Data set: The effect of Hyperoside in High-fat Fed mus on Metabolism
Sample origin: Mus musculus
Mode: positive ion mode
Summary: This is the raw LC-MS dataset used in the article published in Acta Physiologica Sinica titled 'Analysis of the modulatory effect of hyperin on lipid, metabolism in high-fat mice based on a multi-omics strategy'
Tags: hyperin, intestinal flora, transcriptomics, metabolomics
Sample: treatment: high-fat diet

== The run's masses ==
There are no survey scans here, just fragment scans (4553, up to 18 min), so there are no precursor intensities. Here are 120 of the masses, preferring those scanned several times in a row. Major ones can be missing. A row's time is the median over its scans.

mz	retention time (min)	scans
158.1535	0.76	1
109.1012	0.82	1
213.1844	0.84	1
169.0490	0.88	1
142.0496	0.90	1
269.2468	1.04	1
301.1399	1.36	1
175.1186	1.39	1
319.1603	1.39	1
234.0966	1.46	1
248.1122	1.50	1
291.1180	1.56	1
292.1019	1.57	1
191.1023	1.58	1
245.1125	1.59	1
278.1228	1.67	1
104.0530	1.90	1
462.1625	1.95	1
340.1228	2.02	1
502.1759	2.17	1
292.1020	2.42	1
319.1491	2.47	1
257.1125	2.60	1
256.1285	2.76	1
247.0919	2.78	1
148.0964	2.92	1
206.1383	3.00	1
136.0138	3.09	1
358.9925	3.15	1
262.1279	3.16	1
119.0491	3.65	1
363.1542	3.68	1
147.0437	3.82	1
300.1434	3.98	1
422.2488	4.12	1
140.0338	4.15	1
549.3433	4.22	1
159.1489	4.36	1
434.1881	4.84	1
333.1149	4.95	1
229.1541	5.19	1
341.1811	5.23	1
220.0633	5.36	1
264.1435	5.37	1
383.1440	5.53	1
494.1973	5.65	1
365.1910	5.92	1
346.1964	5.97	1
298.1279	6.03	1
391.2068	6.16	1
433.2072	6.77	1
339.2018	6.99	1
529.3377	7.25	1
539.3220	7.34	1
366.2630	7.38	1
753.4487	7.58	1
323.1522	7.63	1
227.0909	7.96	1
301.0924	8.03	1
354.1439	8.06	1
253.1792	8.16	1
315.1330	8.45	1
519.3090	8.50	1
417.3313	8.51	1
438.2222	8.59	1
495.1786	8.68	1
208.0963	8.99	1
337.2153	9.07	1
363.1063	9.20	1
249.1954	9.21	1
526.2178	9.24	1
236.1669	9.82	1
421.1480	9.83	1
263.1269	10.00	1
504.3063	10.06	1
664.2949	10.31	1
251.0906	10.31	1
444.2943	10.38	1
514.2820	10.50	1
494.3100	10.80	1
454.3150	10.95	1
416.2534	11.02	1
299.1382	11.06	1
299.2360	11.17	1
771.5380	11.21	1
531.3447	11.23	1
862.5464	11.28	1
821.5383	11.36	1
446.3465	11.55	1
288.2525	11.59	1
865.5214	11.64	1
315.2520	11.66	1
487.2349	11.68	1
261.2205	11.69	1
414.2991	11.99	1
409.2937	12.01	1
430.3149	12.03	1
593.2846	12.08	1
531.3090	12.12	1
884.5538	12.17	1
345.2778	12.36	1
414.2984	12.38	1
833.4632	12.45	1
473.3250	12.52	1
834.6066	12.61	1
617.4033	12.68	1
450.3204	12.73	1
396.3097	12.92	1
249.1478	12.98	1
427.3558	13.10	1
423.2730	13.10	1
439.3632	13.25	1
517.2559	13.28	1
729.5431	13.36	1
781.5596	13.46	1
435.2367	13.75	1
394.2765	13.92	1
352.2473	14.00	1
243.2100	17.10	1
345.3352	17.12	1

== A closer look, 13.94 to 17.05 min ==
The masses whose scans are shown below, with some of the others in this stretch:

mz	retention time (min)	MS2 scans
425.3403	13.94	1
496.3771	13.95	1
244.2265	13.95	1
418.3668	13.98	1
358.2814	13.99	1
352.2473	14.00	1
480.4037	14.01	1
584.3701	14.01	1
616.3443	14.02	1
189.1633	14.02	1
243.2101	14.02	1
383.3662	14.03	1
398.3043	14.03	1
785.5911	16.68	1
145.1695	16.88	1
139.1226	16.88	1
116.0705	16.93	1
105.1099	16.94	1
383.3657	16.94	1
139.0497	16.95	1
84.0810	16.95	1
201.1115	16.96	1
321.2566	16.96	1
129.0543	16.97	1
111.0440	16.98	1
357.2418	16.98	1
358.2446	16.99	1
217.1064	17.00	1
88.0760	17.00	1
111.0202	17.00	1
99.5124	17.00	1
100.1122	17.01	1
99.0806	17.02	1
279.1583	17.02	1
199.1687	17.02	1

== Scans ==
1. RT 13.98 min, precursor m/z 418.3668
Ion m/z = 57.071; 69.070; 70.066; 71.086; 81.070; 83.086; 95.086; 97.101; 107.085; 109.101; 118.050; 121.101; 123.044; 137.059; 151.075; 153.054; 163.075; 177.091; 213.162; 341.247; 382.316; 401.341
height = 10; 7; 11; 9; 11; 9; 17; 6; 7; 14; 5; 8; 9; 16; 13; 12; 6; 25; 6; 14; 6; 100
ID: Ion formula C27H48NO2+; adduct and structure open.
Peak formulas, by exact mass: 401.341: C27H45O2+ (NH3 lost); 177.091: C11H13O2+; 163.075: C10H11O2+; 151.075: C9H11O2+; 137.059: C8H9O2+; 123.044: C7H7O2+; 121.101: C9H13+; 109.101: C8H13+; 107.085: C8H11+; 97.101: C7H13+; 95.086: C7H11+; 83.086: C6H11+; 81.070: C6H9+; 71.086: C5H11+; 69.070: C5H9+; 57.071: C4H9+

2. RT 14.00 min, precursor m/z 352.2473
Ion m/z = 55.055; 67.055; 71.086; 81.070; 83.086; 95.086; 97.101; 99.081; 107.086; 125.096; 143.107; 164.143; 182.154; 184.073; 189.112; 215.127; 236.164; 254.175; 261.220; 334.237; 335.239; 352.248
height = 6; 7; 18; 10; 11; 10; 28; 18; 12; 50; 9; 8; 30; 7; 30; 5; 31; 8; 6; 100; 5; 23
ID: Ion formula C20H34NO4+; adduct and structure open. Class: Fatty Acyls.
Peak formulas, by exact mass: 352.248: C20H34NO4+ (precursor); 334.237: C20H32NO3+ (H2O lost); 261.220: C18H29O+ (C2H5NO3 lost); 254.175: C14H24NO3+ (C6H10O lost); 236.164: C14H22NO2+; 215.127: C11H19O4+; 189.112: C9H17O4+; 182.154: C11H20NO+; 164.143: C11H18N+; 143.107: C8H15O2+; 125.096: C8H13O+; 107.086: C8H11+; 99.081: C6H11O+; 97.101: C7H13+; 95.086: C7H11+; 83.086: C6H11+; 81.070: C6H9+; 71.086: C5H11+; 67.055: C5H7+; 55.055: C4H7+

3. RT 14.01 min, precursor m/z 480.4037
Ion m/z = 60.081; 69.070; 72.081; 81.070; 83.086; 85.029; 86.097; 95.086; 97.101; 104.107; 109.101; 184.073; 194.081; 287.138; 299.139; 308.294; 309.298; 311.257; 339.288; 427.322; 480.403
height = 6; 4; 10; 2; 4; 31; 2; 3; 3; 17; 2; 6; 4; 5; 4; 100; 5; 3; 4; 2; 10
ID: Best ion formula, uncertain: C29H54NO4+.
Peak formulas, by exact mass: 480.403: C29H54NO4+ (precursor); 339.288: C21H39O3+; 308.294: C20H38NO+; 104.107: C5H14NO+; 85.029: C4H5O2+; 83.086: C6H11+; 72.081: C4H10N+; 60.081: C3H10N+

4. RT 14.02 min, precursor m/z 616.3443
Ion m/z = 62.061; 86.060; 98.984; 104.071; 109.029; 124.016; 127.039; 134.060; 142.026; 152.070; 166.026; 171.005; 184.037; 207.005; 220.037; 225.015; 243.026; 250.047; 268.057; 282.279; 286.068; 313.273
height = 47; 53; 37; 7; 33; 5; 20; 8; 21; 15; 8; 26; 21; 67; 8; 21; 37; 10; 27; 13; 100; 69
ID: Likely formula C27H54NO12P ([M+H]+, ion C27H55NO12P+).
Peak formulas, by exact mass: 313.273: C19H37O3+; 286.068: C8H17NO8P+; 282.279: C18H36NO+; 268.057: C8H15NO7P+; 250.047: C8H13NO6P+; 243.026: C6H12O8P+; 225.015: C6H10O7P+; 220.037: C7H11NO5P+; 207.005: C6H8O6P+; 184.037: C4H11NO5P+; 171.005: C3H8O6P+; 166.026: C4H9NO4P+; 152.070: C8H10NO2+; 142.026: C2H9NO4P+; 134.060: C8H8NO+; 127.039: C6H7O3+; 124.016: C2H7NO3P+; 109.029: C6H5O2+; 104.071: C4H10NO2+; 98.984: H4O4P+; 86.060: C4H8NO+; 62.061: C2H8NO+

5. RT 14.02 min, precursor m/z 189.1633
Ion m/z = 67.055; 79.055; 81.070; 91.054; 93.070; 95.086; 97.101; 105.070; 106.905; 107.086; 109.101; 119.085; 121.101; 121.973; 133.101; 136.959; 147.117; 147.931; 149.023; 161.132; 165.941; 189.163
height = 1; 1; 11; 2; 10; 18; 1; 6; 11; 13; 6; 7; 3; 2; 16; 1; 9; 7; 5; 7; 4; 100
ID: Ion formula C14H21+; adduct and structure open.
Peak formulas, by exact mass: 189.163: C14H21+ (precursor); 161.132: C12H17+ (C2H4 lost); 147.117: C11H15+ (C3H6 lost); 133.101: C10H13+ (C4H8 lost); 121.101: C9H13+ (C5H8 lost); 119.085: C9H11+ (C5H10 lost); 109.101: C8H13+ (C6H8 lost); 107.086: C8H11+ (C6H10 lost); 105.070: C8H9+ (C6H12 lost); 97.101: C7H13+ (C7H8 lost); 95.086: C7H11+ (C7H10 lost); 93.070: C7H9+ (C7H12 lost); 91.054: C7H7+ (C7H14 lost); 81.070: C6H9+; 79.055: C6H7+; 67.055: C5H7+

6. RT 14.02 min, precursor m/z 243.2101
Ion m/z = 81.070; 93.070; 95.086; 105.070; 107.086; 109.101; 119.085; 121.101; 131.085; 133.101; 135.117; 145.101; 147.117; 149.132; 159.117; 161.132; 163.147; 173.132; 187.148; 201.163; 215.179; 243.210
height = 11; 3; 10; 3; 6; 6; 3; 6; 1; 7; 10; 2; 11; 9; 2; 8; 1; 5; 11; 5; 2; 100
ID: Ion formula C18H27+; adduct and structure open.
Peak formulas, by exact mass: 243.210: C18H27+ (precursor); 215.179: C16H23+ (C2H4 lost); 201.163: C15H21+ (C3H6 lost); 187.148: C14H19+ (C4H8 lost); 173.132: C13H17+ (C5H10 lost); 163.147: C12H19+ (C6H8 lost); 161.132: C12H17+ (C6H10 lost); 159.117: C12H15+ (C6H12 lost); 149.132: C11H17+ (C7H10 lost); 147.117: C11H15+ (C7H12 lost); 145.101: C11H13+ (C7H14 lost); 135.117: C10H15+; 133.101: C10H13+; 131.085: C10H11+; 121.101: C9H13+; 119.085: C9H11+; 109.101: C8H13+; 107.086: C8H11+; 105.070: C8H9+; 95.086: C7H11+; 93.070: C7H9+; 81.070: C6H9+

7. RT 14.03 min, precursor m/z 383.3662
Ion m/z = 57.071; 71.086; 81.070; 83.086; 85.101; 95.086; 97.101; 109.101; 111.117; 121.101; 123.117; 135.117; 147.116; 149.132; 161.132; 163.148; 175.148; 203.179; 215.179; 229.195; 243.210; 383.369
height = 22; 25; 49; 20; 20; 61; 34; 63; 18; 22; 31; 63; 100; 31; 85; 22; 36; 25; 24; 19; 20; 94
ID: Ion formula C28H47+; adduct and structure open. Class: Steroids and steroid derivatives.
Peak formulas, by exact mass: 383.369: C28H47+ (precursor); 243.210: C18H27+; 229.195: C17H25+; 215.179: C16H23+; 203.179: C15H23+; 175.148: C13H19+; 163.148: C12H19+; 161.132: C12H17+; 149.132: C11H17+; 147.116: C11H15+; 135.117: C10H15+; 123.117: C9H15+; 121.101: C9H13+; 111.117: C8H15+; 109.101: C8H13+; 97.101: C7H13+; 95.086: C7H11+; 85.101: C6H13+; 83.086: C6H11+; 81.070: C6H9+; 71.086: C5H11+; 57.071: C4H9+
Ranked candidates: Campesterol, CC(C)C(C)CCC(C)C1CCC2C3CC=C4CC(O)CCC4(C)C3CCC12C as [M+H-H2O]+ (26%); 6alpha-hydroxycampestanol, CC(C)C(C)CCC(C)C1CCC2C3CC(O)C4CC(O)CCC4(C)C3CCC12C as [M+H-2H2O]+ (4%); other (70%)

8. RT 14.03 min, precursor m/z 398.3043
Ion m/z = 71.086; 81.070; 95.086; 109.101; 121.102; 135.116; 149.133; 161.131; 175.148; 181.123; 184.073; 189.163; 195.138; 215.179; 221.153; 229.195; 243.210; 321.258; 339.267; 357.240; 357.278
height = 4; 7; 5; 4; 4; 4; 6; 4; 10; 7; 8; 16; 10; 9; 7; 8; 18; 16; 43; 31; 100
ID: Best ion formula, uncertain: C26H40NO2+.
Peak formulas, by exact mass: 357.278: C24H37O2+ (C2H3N lost); 339.267: C24H35O+ (C2H5NO lost); 321.258: C24H33+ (C2H7NO2 lost); 243.210: C18H27+; 229.195: C17H25+; 221.153: C14H21O2+; 215.179: C16H23+; 195.138: C12H19O2+; 189.163: C14H21+; 181.123: C11H17O2+; 175.148: C13H19+; 149.133: C11H17+; 135.116: C10H15+; 121.102: C9H13+; 109.101: C8H13+; 95.086: C7H11+; 81.070: C6H9+
Ranked candidates for C26H43NO4 [M+H-2H2O]+: CC(=O)NC1CC2CC(O)CCC2(C)C2CCC3(C)C(C(C)CCC(=O)O)CCC3C12 (10%); CC(=O)NC1CCC2(C)C(C1)CC(O)C1C2CCC2(C)C(C(C)CCC(=O)O)CCC12 (in silico) (7%); other (83%)

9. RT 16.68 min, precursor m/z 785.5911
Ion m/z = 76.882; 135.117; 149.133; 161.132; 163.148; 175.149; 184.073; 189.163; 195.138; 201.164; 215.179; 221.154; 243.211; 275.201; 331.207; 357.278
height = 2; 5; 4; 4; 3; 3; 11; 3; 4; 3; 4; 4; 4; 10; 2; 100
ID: Ion formula C48H81O8+; adduct and structure open. Class: Steroids and steroid derivatives.
Peak formulas, by exact mass: 357.278: C24H37O2+; 275.201: C18H27O2+; 221.154: C14H21O2+; 135.117: C10H15+
Ranked candidates for C24H40O4 [2M+H]+: ChenoDeoxyCholic acid, CC(CCC(=O)O)C1CCC2C3C(O)CC4CC(O)CCC4(C)C3CCC12C (19%); Deoxycholic acid, CC(CCC(=O)O)C1CCC2C3CCC4CC(O)CCC4(C)C3CC(O)C12C (6%); Hyodeoxycholic acid, CC(CCC(=O)O)C1CCC2C3CC(O)C4CC(O)CCC4(C)C3CCC12C (5%); CC(CCC(=O)O)C1CCC2C3CCC4CC(O)CCC4(C)C3C(O)CC12C (3%); 1beta,3alpha-Dihydroxy-5beta-cholan-24-oic Acid, CC(CCC(=O)O)C1CCC2C3CCC4CC(O)CC(O)C4(C)C3CCC12C (3%); other (64%)

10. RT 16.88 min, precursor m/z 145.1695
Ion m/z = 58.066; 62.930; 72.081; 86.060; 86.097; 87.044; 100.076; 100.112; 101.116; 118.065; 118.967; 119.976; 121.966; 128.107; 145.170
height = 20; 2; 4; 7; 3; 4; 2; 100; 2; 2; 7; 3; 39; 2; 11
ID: Likely formula C8H20N2 ([M+H]+, ion C8H21N2+). Class: Organonitrogen compounds.
Peak formulas, by exact mass: 145.170: C8H21N2+ (precursor); 100.112: C6H14N+ (C2H7N lost); 58.066: C3H8N+ (C5H13N lost)
Ranked candidates for C8H20N2 [M+H]+: N,N'-diethylbutane-1,4-diamine, CCNCCCCNCC (32%); other (68%)

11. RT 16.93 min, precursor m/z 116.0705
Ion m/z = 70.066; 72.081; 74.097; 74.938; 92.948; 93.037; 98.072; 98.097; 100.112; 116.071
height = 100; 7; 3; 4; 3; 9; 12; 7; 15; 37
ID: Proline, O=C(O)C1CCCN1; C5H9NO2, [M+H]+. No standard was run. Class: Carboxylic acids and derivatives.
Peak formulas, by exact mass: 116.071: C5H10NO2+ (precursor); 72.081: C4H10N+ (CO2 lost); 70.066: C4H8N+ pyrrolinium (proline/pyrrolidine immonium)
Ranked candidates for C5H9NO2 [M+H]+: Proline, O=C(O)C1CCCN1 (93%); other (7%)

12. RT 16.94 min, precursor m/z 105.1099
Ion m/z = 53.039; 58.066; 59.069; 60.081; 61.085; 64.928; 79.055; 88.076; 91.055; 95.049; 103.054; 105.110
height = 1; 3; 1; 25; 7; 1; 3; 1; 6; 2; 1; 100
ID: No formula scored well. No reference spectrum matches.

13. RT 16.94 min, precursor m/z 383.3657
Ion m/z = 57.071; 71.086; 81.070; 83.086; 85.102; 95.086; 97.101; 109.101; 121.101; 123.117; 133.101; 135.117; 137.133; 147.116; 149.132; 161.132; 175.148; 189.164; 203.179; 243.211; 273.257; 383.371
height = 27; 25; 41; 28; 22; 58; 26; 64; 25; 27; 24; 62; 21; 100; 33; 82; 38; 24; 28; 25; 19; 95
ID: Tentative formulas, best first: C28H47+, score 0.84. If C28H47+: assigned ions: 273.257 C20H33+, 243.211 C18H27+, 203.179 C15H23+, 189.164 C14H21+, 175.148 C13H19+, 161.132 C12H17+, 149.132 C11H17+, 147.116 C11H15+, 137.133 C10H17+, 135.117 C10H15+, 133.101 C10H13+, 123.117 C9H15+, 121.101 C9H13+, 109.101 C8H13+, 97.101 C7H13+, 95.086 C7H11+, 85.102 C6H13+, 83.086 C6H11+, 81.070 C6H9+, 71.086 C5H11+, 57.071 C4H9+. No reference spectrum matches.

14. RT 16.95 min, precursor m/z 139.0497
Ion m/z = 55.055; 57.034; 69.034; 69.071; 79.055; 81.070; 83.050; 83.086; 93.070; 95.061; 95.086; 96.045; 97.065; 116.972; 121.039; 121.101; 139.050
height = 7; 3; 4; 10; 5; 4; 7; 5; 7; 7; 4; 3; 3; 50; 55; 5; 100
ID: Likely formula C6H6N2O2 ([M+H]+, ion C6H7N2O2+).
Peak formulas, by exact mass: 139.050: C6H7N2O2+ (precursor); 121.039: C6H5N2O+ (H2O lost); 96.045: C5H6NO+ (HNCO lost); 95.061: C5H7N2+ (CO2 lost); 83.050: C5H7O+ (CN2O lost); 69.034: C4H5O+ (C2H2N2O lost); 57.034: C3H5O+ (C3H2N2O lost); 55.055: C4H7+ (C2N2O2 lost)
Ranked candidates for C6H6N2O2 [M+H]+: Urocanic acid, O=C(O)C=Cc1cnc[nH]1 (9%); 2-aminonicotinic acid, Nc1ncccc1C(=O)O (7%); Nicoxamat, O=C(NO)c1cccnc1 (4%); other (80%)

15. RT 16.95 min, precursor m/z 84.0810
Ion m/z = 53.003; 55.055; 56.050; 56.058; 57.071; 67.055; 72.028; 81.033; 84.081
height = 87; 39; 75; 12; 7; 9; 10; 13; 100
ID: Likely formula C5H9N ([M+H]+, ion C5H10N+).

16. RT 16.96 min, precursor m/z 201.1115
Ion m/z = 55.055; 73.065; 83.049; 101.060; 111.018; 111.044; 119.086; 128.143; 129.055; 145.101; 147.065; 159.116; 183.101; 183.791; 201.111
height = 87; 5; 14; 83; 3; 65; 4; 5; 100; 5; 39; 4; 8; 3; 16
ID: Ion formula C10H17O4+; adduct and structure open.
Peak formulas, by exact mass: 201.111: C10H17O4+ (precursor); 183.101: C10H15O3+ (H2O lost); 147.065: C6H11O4+ (C4H6 lost); 129.055: C6H9O3+ (C4H8O lost); 119.086: C9H11+; 111.044: C6H7O2+ (C4H10O2 lost); 101.060: C5H9O2+; 83.049: C5H7O+; 73.065: C4H9O+; 55.055: C4H7+

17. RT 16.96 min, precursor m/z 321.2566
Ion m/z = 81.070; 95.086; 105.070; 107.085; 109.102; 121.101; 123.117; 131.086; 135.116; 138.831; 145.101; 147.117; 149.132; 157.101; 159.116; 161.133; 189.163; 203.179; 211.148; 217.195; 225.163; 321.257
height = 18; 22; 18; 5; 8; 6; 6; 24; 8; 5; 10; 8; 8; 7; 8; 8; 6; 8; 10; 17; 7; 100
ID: Tentative formulas, best first: C24H33+, score 0.81. If C24H33+: assigned product ions: 225.163 C17H21+, 217.195 C16H25+, 211.148 C16H19+, 203.179 C15H23+, 161.133 C12H17+, 159.116 C12H15+, 157.101 C12H13+, 149.132 C11H17+, 147.117 C11H15+, 145.101 C11H13+, 135.116 C10H15+, 131.086 C10H11+, 123.117 C9H15+, 121.101 C9H13+, 109.102 C8H13+, 107.085 C8H11+, 105.070 C8H9+, 95.086 C7H11+, 81.070 C6H9+. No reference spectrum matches.

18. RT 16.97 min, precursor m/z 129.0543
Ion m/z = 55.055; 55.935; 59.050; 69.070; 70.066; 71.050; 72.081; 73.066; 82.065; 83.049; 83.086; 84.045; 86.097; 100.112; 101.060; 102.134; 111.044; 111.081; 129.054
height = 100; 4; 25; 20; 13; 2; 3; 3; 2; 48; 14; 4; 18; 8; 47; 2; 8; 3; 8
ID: Neutral losses: CO to 101.060, CH2O2 to 83.049, C2H2O3 to 55.055. Fragments with one fitting formula: 111.044 C6H7O2+, 101.060 C5H9O2+, 83.049 C5H7O+. No formula scored well. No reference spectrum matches.

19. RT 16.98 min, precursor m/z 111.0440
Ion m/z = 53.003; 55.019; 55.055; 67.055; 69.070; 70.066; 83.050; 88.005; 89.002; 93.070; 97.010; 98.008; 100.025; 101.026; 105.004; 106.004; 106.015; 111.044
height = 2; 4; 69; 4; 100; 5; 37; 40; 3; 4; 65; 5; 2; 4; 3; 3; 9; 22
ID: Ion formula C6H7O2+; adduct and structure open. May be an in-source fragment.

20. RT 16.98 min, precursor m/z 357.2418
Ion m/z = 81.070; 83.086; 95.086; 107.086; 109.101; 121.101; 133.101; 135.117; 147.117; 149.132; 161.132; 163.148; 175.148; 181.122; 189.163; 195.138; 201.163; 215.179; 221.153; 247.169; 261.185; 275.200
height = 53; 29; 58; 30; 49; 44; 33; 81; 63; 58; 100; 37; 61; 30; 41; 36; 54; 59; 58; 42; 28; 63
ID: Level 4: C23H33O3+.
Peak formulas, by exact mass: 275.200: C18H27O2+ (C5H6O lost); 261.185: C17H25O2+ (C6H8O lost); 247.169: C16H23O2+; 221.153: C14H21O2+; 215.179: C16H23+; 201.163: C15H21+; 195.138: C12H19O2+; 189.163: C14H21+; 181.122: C11H17O2+; 175.148: C13H19+; 163.148: C12H19+; 161.132: C12H17+; 149.132: C11H17+; 147.117: C11H15+; 135.117: C10H15+; 133.101: C10H13+; 121.101: C9H13+; 109.101: C8H13+; 107.086: C8H11+; 95.086: C7H11+; 83.086: C6H11+; 81.070: C6H9+

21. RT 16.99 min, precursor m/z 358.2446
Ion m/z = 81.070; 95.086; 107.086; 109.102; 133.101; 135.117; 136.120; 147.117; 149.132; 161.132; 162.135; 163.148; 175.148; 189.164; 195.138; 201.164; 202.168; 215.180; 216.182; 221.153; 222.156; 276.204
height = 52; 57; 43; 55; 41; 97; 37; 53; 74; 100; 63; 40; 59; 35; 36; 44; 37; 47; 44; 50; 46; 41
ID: Fragments with one fitting formula: 163.148 C12H19+, 161.132 C12H17+, 149.132 C11H17+, 147.117 C11H15+, 135.117 C10H15+, 133.101 C10H13+, 109.102 C8H13+, 107.086 C8H11+, 95.086 C7H11+, 81.070 C6H9+. No formula scored well. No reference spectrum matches.

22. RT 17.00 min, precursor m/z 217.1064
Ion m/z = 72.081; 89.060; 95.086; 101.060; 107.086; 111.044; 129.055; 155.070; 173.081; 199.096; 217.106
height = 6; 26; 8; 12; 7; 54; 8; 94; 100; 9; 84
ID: [M+H]+ of C10H16O5; a weak lead is Lactone G (AA-DEG), O=C1CCCCC(=O)OCCOCCO1 or something close to it.
Peak formulas, by exact mass: 217.106: C10H17O5+ (precursor); 199.096: C10H15O4+ (H2O lost); 173.081: C8H13O4+ (C2H4O lost); 155.070: C8H11O3+ (C2H6O2 lost); 129.055: C6H9O3+ (C4H8O2 lost); 111.044: C6H7O2+; 107.086: C8H11+; 101.060: C5H9O2+; 95.086: C7H11+; 89.060: C4H9O2+
Ranked candidates for C10H16O5 [M+H]+: Lactone G (AA-DEG), O=C1CCCCC(=O)OCCOCCO1 (30%); other (70%)

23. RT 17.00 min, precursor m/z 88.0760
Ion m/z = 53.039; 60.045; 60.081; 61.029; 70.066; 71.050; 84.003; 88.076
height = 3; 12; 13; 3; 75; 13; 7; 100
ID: Likely formula C4H9NO ([M+H]+, ion C4H10NO+).
Peak formulas, by exact mass: 88.076: C4H10NO+ (precursor); 71.050: C4H7O+ (NH3 lost); 70.066: C4H8N+ (H2O lost); 60.081: C3H10N+ (CO lost); 60.045: C2H6NO+ (C2H4 lost); 53.039: C4H5+ (H2O + NH3 lost)
Ranked candidates for C4H9NO [M+H]+: 2-methylazetidin-2-ol, CC1(O)CCN1 (7%); 3-aminobut-3-en-2-ol, C=C(N)C(C)O (5%); 1-imino-2-methylpropan-2-ol, CC(C)(O)C=N (3%); other (85%)

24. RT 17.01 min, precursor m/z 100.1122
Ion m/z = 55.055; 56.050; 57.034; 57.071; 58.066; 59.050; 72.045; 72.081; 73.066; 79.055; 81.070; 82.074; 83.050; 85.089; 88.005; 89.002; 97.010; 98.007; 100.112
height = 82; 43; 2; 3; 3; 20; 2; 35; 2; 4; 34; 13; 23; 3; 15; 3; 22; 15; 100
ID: Likely formula C6H13N ([M+H]+, ion C6H14N+).
Peak formulas, by exact mass: 100.112: C6H14N+ (precursor); 72.081: C4H10N+ (C2H4 lost); 56.050: C3H6N+ (C3H8 lost); 55.055: C4H7+ (C2H7N lost)

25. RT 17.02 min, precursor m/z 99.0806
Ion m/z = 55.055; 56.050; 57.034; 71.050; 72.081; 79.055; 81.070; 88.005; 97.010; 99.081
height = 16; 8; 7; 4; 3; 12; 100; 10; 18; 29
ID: Likely formula C6H10O ([M+H]+, ion C6H11O+).
Peak formulas, by exact mass: 99.081: C6H11O+ (precursor); 81.070: C6H9+ (H2O lost); 57.034: C3H5O+ (C3H6 lost); 55.055: C4H7+ (C2H4O lost)
Ranked candidates for C6H10O [M+H]+: Cyclohexanone, O=C1CCCCC1 (25%); 3-methylcyclopentanone, CC1CCC(=O)C1 (8%); 4-hexen-3-one, CC=CC(=O)CC (7%); other (60%)

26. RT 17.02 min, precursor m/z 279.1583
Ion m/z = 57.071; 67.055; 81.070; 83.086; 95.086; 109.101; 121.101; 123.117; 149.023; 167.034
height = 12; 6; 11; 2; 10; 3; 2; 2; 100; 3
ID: Likely formula C16H22O4 ([M+H]+, ion C16H23O4+). Class: Benzene and substituted derivatives.
Peak formulas, by exact mass: 149.023: C8H5O3+; 95.086: C7H11+; 81.070: C6H9+; 67.055: C5H7+; 57.071: C4H9+

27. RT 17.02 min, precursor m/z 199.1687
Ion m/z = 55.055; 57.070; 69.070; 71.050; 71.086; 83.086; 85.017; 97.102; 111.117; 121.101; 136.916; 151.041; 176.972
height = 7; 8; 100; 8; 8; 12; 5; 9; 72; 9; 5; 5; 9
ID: Likely formula C12H22O2 ([M+H]+, ion C12H23O2+).
Peak formulas, by exact mass: 121.101: C9H13+; 111.117: C8H15+ (C4H8O2 lost); 97.102: C7H13+; 83.086: C6H11+; 71.086: C5H11+; 71.050: C4H7O+; 69.070: C5H9+; 57.070: C4H9+; 55.055: C4H7+

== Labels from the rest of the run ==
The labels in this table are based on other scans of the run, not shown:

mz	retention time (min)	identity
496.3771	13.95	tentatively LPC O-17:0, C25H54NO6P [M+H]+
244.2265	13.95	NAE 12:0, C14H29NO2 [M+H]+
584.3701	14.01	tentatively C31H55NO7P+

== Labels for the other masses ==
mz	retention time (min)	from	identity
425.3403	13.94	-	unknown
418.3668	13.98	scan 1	C27H48NO2+
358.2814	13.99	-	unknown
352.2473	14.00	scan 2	C20H34NO4+
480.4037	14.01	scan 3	tentatively C29H54NO4+
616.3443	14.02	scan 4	probably C27H54NO12P [M+H]+
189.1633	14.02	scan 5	C14H21+
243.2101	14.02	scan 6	C18H27+
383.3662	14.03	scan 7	C28H47+
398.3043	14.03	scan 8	tentatively C26H40NO2+
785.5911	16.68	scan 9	C48H81O8+
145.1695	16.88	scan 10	probably C8H20N2 [M+H]+
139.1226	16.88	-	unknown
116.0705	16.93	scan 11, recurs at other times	Proline, C5H9NO2 [M+H]+ (perhaps background, or a peak's tail)
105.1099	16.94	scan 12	unknown
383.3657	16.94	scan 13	unknown
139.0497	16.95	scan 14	probably C6H6N2O2 [M+H]+
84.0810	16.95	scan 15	probably C5H9N [M+H]+
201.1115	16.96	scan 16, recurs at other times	C10H17O4+ (perhaps background, or a peak's tail)
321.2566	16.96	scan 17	unknown
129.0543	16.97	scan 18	unknown
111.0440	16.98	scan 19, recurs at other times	probably C6H7O2+ (perhaps background, or a peak's tail)
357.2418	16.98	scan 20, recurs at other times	C23H33O3+ (perhaps background, or a peak's tail)
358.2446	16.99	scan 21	unknown
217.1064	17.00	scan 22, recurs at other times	tentatively Lactone G (AA-DEG) or an isomer, C10H16O5 [M+H]+, usually a lab contaminant (perhaps background, or a peak's tail)
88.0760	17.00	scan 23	probably C4H9NO [M+H]+
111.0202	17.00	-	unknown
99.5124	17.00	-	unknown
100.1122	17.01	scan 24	probably C6H13N [M+H]+
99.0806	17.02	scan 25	probably C6H10O [M+H]+
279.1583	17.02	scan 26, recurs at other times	probably C16H22O4 [M+H]+ (perhaps background, or a peak's tail)
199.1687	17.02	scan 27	probably C12H22O2 [M+H]+